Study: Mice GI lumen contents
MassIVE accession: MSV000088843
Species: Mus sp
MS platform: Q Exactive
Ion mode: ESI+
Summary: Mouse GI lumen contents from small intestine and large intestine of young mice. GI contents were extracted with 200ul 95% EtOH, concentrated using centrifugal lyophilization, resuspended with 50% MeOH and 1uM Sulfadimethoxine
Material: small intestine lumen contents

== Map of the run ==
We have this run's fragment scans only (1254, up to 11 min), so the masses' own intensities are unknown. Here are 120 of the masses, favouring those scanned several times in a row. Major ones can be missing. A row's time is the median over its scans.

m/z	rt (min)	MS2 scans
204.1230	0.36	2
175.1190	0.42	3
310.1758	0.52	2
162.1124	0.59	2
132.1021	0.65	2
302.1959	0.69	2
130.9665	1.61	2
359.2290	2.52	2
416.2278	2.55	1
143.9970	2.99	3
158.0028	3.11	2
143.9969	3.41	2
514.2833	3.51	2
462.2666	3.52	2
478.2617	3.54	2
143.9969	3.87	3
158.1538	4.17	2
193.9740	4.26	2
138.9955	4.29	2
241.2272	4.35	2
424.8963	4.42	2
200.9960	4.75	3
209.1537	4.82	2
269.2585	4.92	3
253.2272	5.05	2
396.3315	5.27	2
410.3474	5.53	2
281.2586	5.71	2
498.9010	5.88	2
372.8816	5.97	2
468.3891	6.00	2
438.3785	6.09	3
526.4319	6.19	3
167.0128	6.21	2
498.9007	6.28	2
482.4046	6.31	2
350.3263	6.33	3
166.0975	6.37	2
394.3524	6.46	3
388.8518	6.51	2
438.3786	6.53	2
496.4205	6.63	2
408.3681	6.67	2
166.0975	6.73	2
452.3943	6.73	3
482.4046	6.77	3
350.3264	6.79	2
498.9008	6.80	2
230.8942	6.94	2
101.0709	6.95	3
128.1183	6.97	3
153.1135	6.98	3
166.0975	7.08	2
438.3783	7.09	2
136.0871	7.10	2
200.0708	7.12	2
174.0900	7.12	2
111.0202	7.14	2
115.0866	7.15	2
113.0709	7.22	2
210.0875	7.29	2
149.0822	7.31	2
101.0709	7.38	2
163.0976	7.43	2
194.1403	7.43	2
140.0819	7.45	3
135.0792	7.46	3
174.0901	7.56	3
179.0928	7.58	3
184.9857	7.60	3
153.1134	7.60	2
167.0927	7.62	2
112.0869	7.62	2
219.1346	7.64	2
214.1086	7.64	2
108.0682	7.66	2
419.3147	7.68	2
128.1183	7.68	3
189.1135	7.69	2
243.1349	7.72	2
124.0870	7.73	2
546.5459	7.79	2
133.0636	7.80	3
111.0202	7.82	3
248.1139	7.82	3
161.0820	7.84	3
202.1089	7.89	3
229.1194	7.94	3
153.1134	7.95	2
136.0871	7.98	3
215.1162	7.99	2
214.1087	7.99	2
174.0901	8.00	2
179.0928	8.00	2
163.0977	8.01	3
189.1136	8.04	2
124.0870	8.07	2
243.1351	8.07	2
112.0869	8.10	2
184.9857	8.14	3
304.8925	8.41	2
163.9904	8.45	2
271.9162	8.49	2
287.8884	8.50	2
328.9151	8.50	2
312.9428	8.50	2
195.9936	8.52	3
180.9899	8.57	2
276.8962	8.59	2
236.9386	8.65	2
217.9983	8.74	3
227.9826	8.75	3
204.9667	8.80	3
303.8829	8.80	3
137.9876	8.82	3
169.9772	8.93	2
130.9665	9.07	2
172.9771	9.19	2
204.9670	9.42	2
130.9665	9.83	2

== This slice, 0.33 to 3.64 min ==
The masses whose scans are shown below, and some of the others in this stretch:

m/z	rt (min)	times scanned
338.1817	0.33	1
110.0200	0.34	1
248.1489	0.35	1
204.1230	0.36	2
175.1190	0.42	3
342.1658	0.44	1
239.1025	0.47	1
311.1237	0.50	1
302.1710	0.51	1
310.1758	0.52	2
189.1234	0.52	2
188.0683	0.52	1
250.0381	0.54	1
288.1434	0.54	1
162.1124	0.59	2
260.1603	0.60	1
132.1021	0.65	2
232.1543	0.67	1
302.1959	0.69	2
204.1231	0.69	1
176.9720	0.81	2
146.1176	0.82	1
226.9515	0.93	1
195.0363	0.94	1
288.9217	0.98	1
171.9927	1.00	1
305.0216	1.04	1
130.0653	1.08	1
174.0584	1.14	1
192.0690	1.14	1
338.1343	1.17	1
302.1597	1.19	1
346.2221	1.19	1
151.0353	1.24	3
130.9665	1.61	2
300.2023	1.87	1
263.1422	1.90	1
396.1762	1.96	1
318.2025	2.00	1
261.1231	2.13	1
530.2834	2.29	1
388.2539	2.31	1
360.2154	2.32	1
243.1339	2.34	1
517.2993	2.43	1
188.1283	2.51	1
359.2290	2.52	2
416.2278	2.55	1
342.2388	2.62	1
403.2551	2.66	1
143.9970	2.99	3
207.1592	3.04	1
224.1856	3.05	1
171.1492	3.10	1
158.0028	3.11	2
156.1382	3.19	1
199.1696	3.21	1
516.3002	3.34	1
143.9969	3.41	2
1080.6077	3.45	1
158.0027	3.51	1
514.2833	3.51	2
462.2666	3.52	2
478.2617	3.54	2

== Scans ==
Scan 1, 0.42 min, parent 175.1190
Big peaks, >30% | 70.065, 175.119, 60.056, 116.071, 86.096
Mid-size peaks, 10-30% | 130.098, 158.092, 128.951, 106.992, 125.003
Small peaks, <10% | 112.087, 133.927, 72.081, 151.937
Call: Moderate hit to Arginine, C(=O)(O)C(N)CCCNC(=N)N; C6H14N4O2 as [M+H]+. The formula is firmer than the structure. Belongs to Organic acids and derivatives > Carboxylic acids and derivatives.

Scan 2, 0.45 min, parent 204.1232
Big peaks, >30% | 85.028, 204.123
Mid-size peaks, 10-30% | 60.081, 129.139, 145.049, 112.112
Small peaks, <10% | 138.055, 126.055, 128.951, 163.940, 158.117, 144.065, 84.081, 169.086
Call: Ion formula C9H18NO4+; adduct and structure open. Estimated probability 1.00.

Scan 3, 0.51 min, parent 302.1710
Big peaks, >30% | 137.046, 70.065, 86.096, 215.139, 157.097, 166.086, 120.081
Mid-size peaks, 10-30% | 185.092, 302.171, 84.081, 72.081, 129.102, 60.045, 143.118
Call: Ion C13H24N3O5+, likely [M+H]+ of C13H23N3O5; structure open. Estimated probability 0.94. Class: Carboxylic acids and derivatives.
Possible structures for C13H23N3O5 [M+H]+ (probability):
- Ser-Pro-Val, CC(C)C(NC(=O)C1CCCN1C(=O)C(N)CO)C(=O)O 0.15
- Ser-Val-Pro, CC(C)C(NC(=O)C(N)CO)C(=O)N1CCCC1C(=O)O 0.10
- Pro-Ser-Val, CC(C)C(NC(=O)C(CO)NC(=O)C1CCCN1)C(=O)O 0.07
- not listed 0.68

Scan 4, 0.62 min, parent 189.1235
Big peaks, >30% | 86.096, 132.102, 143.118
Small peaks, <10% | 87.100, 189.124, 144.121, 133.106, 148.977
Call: Ion C8H17N2O3+, likely [M+H]+ of C8H16N2O3; structure open. Estimated probability 0.97. Class: Carboxylic acids and derivatives.
Possible structures for C8H16N2O3 [M+H]+ (probability):
- Gly-Ile, CCC(C)C(NC(=O)CN)C(=O)O 0.15
- Gly-Leu, CC(C)CC(NC(=O)CN)C(=O)O 0.12
- not listed 0.73

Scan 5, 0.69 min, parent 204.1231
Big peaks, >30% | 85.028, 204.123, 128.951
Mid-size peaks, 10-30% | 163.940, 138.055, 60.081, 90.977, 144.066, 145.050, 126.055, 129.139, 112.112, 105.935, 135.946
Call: Ion formula C9H18NO4+; adduct and structure open. Estimated probability 1.00.
Possible structures for C9H18NO4 [M]+ (probability):
- Acetylcarnitine, CC(=O)OC(CC(=O)O)C[N+](C)(C)C 0.36
- not listed 0.64

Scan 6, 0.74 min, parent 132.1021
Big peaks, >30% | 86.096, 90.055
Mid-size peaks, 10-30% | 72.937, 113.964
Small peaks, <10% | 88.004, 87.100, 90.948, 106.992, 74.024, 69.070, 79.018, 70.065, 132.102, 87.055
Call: Ion C6H14NO2+, likely [M+H]+ of C6H13NO2; structure open. Estimated probability 0.94. Class: Carboxylic acids and derivatives.
Possible structures for C6H13NO2 [M+H]+ (probability):
- Leucine, CC(C)CC(N)C(=O)O 0.40
- Isoleucine, CCC(C)C(N)C(=O)O 0.06
- not listed 0.54

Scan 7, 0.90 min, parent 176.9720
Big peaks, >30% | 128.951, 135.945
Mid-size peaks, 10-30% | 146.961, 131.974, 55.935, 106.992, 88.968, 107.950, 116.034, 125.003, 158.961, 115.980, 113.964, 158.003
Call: Likely inorganic or metal-containing ion. Estimated probability 0.80.

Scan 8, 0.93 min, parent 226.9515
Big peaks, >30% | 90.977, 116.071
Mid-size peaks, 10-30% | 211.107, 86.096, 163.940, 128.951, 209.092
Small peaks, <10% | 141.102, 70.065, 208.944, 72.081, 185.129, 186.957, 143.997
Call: Likely salt cluster ion. Estimated probability 0.95.

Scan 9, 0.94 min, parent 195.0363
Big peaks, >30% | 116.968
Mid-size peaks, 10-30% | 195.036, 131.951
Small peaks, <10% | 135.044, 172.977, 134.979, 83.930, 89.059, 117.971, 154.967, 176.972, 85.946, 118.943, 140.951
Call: Likely inorganic or metal-containing ion. Estimated probability 0.80.

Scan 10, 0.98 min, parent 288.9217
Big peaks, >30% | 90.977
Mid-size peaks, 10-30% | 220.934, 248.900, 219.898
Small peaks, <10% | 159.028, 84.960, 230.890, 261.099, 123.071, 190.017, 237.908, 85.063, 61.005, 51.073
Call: Likely inorganic or metal-containing ion. Estimated probability 0.80.

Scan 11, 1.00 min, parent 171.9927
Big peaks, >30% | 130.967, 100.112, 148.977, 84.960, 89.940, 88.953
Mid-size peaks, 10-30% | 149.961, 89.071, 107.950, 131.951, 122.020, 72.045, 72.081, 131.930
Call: Likely inorganic or metal-containing ion. Estimated probability 0.80.

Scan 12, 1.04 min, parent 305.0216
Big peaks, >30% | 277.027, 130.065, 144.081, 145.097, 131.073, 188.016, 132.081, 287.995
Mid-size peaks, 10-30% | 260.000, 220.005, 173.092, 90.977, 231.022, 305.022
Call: Likely iron adduct ion: FeC12H13N2O4+. Estimated probability 0.71.

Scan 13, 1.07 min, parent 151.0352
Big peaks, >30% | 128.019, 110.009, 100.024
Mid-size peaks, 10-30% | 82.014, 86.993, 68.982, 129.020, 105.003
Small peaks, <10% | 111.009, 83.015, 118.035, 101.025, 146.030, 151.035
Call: Likely magnesium adduct ion: MgC5H7N2O2+. Estimated probability 0.79.

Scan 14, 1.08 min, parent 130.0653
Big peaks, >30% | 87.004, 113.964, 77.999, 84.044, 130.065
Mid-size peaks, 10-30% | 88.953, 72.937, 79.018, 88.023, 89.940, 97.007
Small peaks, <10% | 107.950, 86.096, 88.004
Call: Ion formula probably C9H8N+. Possibly formed in the source. Some main peaks are unassigned, so the spectrum may be mixed.

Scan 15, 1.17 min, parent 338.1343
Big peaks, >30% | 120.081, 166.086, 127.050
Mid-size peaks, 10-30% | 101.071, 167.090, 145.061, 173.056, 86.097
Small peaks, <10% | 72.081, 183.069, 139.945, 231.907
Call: [M+H]+ of C15H19N3O6; a weak lead is Gly-Asp-Phe, NCC(=O)NC(CC(=O)O)C(=O)NC(Cc1ccccc1)C(=O)O or something close to it. Estimated probability 0.67.

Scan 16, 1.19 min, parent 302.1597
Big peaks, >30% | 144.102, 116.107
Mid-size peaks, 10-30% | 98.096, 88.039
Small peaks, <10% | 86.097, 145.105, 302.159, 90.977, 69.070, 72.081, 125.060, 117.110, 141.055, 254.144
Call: Ion C14H24NO6+, likely [M+H]+ of C14H23NO6; structure open. Estimated probability 0.71.

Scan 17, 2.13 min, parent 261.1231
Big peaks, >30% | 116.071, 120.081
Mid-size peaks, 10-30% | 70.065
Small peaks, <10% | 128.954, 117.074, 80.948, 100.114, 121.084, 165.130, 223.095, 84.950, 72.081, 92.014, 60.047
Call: [M+H]+ of C14H16N2O3; a weak lead is cyclo(tyrosyl-prolyl), O=C1NC(Cc2ccc(O)cc2)C(=O)N2CCCC12 or something close to it. Estimated probability 0.69. Class: Carboxylic acids and derivatives.

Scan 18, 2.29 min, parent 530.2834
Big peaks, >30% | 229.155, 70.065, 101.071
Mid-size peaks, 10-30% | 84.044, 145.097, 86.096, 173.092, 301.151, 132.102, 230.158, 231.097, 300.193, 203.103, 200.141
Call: Ion C23H40N5O9+, likely [M+H]+ of C23H39N5O9; structure open. This scan alone may not settle the call. Estimated probability 0.80.

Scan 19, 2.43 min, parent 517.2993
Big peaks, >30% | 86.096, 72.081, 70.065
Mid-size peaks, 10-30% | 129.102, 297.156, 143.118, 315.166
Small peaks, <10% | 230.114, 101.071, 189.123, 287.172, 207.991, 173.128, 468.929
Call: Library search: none. No confident formula. Fragments with one fitting formula: 143.118 C7H15N2O+, 129.102 C6H13N2O+, 86.096 C5H12N+, 72.081 C4H10N+, 70.065 C4H8N+. Possible markers: 86.096 (leucine or isoleucine immonium), 70.065 (proline immonium).

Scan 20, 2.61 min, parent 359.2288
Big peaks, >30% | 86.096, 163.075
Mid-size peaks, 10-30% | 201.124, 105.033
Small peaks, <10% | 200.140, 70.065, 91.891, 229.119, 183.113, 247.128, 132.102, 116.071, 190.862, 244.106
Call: Ion C16H31N4O5+, likely [M+H]+ of C16H30N4O5; structure open. Estimated probability 0.95.

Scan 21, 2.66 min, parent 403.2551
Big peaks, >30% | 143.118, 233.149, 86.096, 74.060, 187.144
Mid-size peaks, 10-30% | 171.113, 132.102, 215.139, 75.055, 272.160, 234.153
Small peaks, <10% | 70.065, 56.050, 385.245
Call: Ion C18H35N4O6+, likely [M+H]+ of C18H34N4O6; structure open. Estimated probability 0.98.

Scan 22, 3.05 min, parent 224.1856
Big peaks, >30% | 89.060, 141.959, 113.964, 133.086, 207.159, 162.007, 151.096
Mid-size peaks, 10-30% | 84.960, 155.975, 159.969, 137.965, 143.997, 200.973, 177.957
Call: C10H22O4, seen as [M+NH4]+; assigned to Triethylene glycol monobutyl ether, CCCCOCCOCCOCCO. Some main peaks are unassigned, so the spectrum may be mixed.

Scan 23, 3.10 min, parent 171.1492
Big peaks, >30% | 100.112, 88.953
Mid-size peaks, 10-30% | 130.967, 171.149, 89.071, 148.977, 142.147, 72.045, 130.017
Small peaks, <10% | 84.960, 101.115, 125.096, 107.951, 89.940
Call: Ion C9H19N2O+, likely [M+H]+ of C9H18N2O; structure open. Estimated probability 0.86.
Possible structures for C9H18N2O [M+H]+ (probability):
- 3-Cyclohexyl-1,1-dimethylurea, CN(C)C(=O)NC1CCCCC1 0.16
- 1-Cyclohexyl-3-ethylurea, CCNC(=O)NC1CCCCC1 0.04
- not listed 0.80

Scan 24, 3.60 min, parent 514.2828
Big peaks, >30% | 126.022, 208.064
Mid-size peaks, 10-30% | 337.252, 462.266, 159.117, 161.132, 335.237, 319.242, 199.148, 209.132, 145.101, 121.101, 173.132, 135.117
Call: Ion formula probably C26H44NO7S+. Estimated probability 0.83. Class: Steroids and steroid derivatives.

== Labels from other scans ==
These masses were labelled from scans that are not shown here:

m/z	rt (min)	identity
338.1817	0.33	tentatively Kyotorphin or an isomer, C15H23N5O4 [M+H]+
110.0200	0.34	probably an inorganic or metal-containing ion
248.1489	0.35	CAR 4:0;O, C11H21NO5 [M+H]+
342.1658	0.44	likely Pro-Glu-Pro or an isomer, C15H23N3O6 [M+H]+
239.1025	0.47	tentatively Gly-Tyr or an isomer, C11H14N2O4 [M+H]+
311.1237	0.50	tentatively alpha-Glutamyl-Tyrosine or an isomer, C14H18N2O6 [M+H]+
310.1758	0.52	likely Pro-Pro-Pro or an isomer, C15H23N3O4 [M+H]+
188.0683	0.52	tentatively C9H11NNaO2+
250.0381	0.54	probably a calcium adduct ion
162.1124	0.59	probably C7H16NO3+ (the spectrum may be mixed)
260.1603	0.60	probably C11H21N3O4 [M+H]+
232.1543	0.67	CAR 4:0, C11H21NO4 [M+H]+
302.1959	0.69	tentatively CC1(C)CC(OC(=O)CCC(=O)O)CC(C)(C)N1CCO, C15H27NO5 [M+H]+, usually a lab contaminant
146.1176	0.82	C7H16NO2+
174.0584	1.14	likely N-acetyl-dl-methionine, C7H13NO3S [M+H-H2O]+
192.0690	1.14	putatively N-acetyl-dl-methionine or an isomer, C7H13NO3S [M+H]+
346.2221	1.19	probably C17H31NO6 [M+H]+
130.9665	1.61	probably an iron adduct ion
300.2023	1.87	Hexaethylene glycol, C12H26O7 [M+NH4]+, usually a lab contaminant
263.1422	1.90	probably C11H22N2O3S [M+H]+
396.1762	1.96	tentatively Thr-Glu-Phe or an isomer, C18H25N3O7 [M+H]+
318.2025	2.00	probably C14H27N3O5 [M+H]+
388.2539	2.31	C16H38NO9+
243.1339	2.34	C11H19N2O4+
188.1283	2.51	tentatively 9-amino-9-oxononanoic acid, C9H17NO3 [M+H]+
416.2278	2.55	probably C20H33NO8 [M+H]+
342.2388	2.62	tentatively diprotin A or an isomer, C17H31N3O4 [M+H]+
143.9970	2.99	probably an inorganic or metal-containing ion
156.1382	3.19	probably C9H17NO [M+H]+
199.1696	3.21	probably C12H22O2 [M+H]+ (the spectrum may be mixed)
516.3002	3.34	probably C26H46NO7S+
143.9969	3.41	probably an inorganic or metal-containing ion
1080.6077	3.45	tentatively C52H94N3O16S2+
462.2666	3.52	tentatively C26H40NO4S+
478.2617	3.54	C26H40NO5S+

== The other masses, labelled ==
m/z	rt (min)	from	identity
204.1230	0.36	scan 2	C9H18NO4+
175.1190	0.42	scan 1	tentatively Arginine or an isomer, C6H14N4O2 [M+H]+
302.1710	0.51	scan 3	probably C13H23N3O5 [M+H]+
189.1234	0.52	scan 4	probably C8H16N2O3 [M+H]+
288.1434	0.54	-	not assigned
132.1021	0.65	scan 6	probably C6H13NO2 [M+H]+
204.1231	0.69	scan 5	C9H18NO4+
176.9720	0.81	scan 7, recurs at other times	probably an inorganic or metal-containing ion (perhaps background, or a peak's tail)
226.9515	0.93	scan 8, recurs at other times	probably a salt cluster ion (perhaps background, or a peak's tail)
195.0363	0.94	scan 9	probably an inorganic or metal-containing ion
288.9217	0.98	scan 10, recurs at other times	probably an inorganic or metal-containing ion (perhaps background, or a peak's tail)
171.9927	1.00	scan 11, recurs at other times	probably an inorganic or metal-containing ion (perhaps background, or a peak's tail)
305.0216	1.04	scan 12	probably an iron adduct ion
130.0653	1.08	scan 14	tentatively C9H8N+ (the spectrum may be mixed)
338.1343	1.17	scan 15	tentatively Gly-Asp-Phe or an isomer, C15H19N3O6 [M+H]+
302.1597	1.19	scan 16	probably C14H23NO6 [M+H]+
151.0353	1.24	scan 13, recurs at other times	probably a magnesium adduct ion (perhaps background, or a peak's tail)
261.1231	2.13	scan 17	tentatively cyclo(tyrosyl-prolyl) or an isomer, C14H16N2O3 [M+H]+
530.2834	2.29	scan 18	probably C23H39N5O9 [M+H]+
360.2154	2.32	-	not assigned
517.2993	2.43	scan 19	not assigned
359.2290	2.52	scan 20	probably C16H30N4O5 [M+H]+
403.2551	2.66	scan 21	probably C18H34N4O6 [M+H]+
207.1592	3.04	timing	probably [M+H]+ of the molecule that gives 224.1856 (likely Triethylene glycol monobutyl ether), usually a lab contaminant
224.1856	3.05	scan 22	likely Triethylene glycol monobutyl ether, C10H22O4 [M+NH4]+ (the spectrum may be mixed), usually a lab contaminant
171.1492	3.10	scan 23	probably C9H18N2O [M+H]+
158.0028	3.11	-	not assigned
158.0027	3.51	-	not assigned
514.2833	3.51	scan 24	tentatively C26H44NO7S+

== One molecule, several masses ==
- At 3.05 min, 2 masses probably come from one molecule, likely Triethylene glycol monobutyl ether (C10H22O4), usually a lab contaminant: 224.1856 [M+NH4]+ and 207.1592 [M+H]+.